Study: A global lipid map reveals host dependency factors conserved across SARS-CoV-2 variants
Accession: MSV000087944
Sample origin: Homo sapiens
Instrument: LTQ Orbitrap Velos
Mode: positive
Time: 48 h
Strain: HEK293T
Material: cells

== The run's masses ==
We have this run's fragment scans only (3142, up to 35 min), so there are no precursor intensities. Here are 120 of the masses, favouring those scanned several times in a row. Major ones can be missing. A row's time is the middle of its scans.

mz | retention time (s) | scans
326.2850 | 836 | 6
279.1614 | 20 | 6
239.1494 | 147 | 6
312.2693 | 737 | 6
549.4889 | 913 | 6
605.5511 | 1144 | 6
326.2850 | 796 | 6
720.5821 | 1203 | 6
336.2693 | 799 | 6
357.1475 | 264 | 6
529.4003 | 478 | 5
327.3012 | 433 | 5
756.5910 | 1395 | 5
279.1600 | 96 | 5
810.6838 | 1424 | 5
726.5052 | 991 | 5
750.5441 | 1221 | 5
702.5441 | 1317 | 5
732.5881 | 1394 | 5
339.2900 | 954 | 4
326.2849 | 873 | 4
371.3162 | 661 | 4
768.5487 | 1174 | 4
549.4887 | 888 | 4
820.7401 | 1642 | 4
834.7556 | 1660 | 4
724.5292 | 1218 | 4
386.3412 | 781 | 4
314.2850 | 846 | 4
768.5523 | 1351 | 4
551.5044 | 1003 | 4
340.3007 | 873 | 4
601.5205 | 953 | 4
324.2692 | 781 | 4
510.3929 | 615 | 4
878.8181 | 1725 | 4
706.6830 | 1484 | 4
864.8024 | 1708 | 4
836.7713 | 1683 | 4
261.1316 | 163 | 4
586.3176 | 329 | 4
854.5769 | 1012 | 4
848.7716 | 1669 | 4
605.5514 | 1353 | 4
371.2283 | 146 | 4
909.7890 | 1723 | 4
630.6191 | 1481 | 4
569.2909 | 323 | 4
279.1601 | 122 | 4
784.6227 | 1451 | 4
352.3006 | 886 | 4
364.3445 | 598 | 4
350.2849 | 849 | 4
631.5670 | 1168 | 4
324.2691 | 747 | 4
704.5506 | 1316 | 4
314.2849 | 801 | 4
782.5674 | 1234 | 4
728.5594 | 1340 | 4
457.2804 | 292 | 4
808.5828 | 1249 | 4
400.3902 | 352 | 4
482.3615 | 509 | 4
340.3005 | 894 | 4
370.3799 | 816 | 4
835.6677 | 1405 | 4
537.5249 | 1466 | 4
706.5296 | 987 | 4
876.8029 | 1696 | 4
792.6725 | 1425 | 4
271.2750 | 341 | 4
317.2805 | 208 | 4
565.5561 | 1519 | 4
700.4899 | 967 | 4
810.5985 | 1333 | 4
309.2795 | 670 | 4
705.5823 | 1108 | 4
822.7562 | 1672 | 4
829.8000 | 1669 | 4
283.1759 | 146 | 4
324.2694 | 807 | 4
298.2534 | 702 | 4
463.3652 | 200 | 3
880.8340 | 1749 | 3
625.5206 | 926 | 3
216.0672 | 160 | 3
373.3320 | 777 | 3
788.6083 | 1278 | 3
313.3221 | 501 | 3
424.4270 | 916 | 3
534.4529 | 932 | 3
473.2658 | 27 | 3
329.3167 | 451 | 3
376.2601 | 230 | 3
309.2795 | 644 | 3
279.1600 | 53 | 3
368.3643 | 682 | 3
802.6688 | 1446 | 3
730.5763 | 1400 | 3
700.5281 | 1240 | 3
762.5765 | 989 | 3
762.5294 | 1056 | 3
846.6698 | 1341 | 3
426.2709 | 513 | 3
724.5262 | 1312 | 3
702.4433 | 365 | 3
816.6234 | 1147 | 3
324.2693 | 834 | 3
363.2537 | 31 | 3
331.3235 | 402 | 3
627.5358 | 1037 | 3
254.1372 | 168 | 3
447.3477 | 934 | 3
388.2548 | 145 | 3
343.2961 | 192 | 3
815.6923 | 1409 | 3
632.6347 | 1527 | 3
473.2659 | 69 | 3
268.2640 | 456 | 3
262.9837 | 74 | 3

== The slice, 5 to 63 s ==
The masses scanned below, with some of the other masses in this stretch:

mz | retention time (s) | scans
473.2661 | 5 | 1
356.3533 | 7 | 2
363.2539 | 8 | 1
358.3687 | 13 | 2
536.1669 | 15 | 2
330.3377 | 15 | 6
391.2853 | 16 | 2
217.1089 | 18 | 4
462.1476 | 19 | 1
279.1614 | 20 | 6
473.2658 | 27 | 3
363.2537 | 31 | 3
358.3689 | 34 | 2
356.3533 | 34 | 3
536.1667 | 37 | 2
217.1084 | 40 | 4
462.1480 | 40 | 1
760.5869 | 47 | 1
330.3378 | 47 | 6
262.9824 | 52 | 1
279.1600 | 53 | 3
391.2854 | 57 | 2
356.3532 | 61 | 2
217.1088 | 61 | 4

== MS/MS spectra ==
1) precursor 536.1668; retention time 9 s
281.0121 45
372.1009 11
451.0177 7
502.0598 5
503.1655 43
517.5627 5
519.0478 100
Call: Likely siloxane background ion. This scan alone may not settle the call. (p = 0.93)

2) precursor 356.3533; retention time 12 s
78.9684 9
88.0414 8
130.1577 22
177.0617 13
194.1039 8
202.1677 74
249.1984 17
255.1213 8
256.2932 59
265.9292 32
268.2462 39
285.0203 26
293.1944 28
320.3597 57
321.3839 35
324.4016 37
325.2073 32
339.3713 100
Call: Ion formula probably C22H46NO2+. Much of the strong signal is not assigned to this ion.

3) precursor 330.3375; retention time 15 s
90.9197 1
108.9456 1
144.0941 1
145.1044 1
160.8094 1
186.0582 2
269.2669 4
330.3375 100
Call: Ion formula probably C20H44NO2+. This scan alone may not settle the call.

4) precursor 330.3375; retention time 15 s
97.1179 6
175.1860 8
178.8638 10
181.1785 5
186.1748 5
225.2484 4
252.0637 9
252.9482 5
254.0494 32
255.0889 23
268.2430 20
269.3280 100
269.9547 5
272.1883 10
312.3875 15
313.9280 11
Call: Ion formula probably C20H44NO2+. Much of the strong signal is not assigned to this ion.

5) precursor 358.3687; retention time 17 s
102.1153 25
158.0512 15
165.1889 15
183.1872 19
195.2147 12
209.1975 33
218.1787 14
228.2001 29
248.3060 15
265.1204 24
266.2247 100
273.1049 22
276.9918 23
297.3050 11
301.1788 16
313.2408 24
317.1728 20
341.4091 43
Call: Ion formula probably C22H48NO2+. Much of the strong signal is not assigned to this ion.

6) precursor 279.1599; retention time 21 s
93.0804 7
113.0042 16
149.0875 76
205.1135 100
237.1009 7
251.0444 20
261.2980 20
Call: Ion formula probably C16H23O4+. This scan alone may not settle the call. Much of the strong signal is not assigned to this ion.

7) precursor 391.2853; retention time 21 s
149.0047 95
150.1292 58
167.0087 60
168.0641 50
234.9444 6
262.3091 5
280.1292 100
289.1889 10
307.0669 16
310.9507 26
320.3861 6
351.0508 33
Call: Ion formula probably C24H39O4+. This scan alone may not settle the call. Much of the strong signal is not assigned to this ion.

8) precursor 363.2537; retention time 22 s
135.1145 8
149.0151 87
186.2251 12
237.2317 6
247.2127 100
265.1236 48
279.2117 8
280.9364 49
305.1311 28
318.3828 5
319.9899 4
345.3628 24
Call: Ion formula probably C22H35O4+. This scan alone may not settle the call. Much of the strong signal is not assigned to this ion.

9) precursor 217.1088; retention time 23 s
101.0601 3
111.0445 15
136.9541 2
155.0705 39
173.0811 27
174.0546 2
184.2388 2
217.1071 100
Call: By mass alone: 155.0705 C8H11O3+, 111.0445 C6H7O2+, 101.0601 C5H9O2+.

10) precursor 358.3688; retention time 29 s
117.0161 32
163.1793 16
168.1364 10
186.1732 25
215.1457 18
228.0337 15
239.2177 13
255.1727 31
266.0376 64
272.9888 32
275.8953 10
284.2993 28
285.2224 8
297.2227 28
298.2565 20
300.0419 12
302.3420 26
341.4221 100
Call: Ion formula probably C22H48NO2+. Much of the strong signal is not assigned to this ion.

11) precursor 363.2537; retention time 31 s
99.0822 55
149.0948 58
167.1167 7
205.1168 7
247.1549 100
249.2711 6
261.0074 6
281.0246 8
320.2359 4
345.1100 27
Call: Ion formula probably C22H35O4+. This scan alone may not settle the call. Much of the strong signal is not assigned to this ion.

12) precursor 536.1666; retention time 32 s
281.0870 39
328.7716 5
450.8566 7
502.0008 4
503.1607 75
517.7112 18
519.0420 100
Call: Likely siloxane background ion. This scan alone may not settle the call. (p = 0.93)

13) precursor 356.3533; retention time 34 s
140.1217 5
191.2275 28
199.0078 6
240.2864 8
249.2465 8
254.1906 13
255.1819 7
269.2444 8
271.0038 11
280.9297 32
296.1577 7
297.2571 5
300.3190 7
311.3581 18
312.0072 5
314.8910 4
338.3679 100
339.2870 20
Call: Ion formula probably C22H46NO2+. Much of the strong signal is not assigned to this ion.

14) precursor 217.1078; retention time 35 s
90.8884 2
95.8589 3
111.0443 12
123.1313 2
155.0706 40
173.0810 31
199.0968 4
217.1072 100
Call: Ranked ion formulas (unconfirmed): C10H17O5+, score 0.89. If right, neutral C10H16O5, [M+H]+. Assuming C10H17O5+: assigned ions: 199.0968 C10H15O4+, 173.0810 C8H13O4+, 155.0706 C8H11O3+, 111.0443 C6H7O2+.

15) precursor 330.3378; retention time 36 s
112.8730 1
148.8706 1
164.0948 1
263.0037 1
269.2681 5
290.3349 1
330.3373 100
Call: Ion formula probably C20H44NO2+. This scan alone may not settle the call.

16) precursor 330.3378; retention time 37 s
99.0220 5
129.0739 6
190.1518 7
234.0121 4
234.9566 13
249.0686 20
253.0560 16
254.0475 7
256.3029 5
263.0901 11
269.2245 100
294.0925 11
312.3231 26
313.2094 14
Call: Ion formula probably C20H44NO2+. This scan alone may not settle the call. Much of the strong signal is not assigned to this ion.

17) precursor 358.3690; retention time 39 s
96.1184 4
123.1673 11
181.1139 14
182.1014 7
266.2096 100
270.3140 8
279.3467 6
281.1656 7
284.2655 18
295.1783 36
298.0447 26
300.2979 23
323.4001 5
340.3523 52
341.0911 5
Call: Ion formula probably C22H48NO2+. This scan alone may not settle the call. Much of the strong signal is not assigned to this ion.

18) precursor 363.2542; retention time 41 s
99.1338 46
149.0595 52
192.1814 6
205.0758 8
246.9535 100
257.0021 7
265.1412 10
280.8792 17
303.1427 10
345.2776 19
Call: Ion formula probably C22H35O4+. This scan alone may not settle the call. Much of the strong signal is not assigned to this ion.

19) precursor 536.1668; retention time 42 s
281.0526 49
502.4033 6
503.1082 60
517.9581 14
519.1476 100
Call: Likely siloxane background ion. This scan alone may not settle the call. (p = 0.93)

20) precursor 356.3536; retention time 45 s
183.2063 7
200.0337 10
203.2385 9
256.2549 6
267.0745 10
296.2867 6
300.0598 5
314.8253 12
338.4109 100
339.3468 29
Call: Ion formula probably C22H46NO2+. This scan alone may not settle the call. Much of the strong signal is not assigned to this ion.

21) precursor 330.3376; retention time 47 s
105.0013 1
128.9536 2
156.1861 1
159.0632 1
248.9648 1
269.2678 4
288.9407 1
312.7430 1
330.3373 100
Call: Ion formula probably C20H44NO2+.

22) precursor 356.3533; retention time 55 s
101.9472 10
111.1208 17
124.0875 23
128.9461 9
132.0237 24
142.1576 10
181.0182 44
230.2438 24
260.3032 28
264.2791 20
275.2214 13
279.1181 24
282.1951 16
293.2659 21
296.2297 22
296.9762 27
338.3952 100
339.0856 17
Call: Ion formula probably C22H46NO2+. Much of the strong signal is not assigned to this ion.

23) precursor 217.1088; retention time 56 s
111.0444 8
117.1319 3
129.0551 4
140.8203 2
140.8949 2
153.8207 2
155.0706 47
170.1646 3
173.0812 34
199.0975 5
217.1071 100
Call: Precursor loses H2O to 199.0975. By mass alone: 173.0812 C8H13O4+, 155.0706 C8H11O3+, 129.0551 C6H9O3+, 111.0444 C6H7O2+.

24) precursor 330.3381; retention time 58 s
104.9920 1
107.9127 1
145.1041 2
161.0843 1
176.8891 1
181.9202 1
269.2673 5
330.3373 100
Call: Ion formula probably C20H44NO2+. This scan alone may not settle the call.

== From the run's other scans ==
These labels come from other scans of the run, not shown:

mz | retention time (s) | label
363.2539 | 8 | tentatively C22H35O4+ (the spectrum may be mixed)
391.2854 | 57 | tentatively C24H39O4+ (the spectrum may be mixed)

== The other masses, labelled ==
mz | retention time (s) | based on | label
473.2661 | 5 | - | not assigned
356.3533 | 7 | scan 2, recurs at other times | tentatively C22H46NO2+ (the spectrum may be mixed) (perhaps background, or a peak's tail)
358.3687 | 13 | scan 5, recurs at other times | tentatively C22H48NO2+ (the spectrum may be mixed) (perhaps background, or a peak's tail)
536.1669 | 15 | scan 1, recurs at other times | probably a siloxane background ion (perhaps background, or a peak's tail)
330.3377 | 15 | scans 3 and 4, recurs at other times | tentatively C20H44NO2+ (perhaps background, or a peak's tail)
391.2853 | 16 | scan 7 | tentatively C24H39O4+ (the spectrum may be mixed)
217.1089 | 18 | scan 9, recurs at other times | not assigned (perhaps background, or a peak's tail)
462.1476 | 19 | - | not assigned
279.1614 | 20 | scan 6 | tentatively C16H23O4+ (the spectrum may be mixed)
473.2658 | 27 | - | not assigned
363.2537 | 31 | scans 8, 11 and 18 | tentatively C22H35O4+ (the spectrum may be mixed)
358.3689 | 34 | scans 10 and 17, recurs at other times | tentatively C22H48NO2+ (the spectrum may be mixed) (perhaps background, or a peak's tail)
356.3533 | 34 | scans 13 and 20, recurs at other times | tentatively C22H46NO2+ (the spectrum may be mixed) (perhaps background, or a peak's tail)
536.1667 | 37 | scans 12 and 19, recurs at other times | probably a siloxane background ion (perhaps background, or a peak's tail)
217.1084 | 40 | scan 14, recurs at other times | not assigned (perhaps background, or a peak's tail)
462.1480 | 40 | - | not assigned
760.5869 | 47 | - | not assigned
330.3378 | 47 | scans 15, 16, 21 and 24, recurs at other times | tentatively C20H44NO2+ (perhaps background, or a peak's tail)
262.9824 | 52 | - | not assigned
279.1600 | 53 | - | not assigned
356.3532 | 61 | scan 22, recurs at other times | tentatively C22H46NO2+ (the spectrum may be mixed) (perhaps background, or a peak's tail)
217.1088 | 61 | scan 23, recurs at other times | not assigned (perhaps background, or a peak's tail)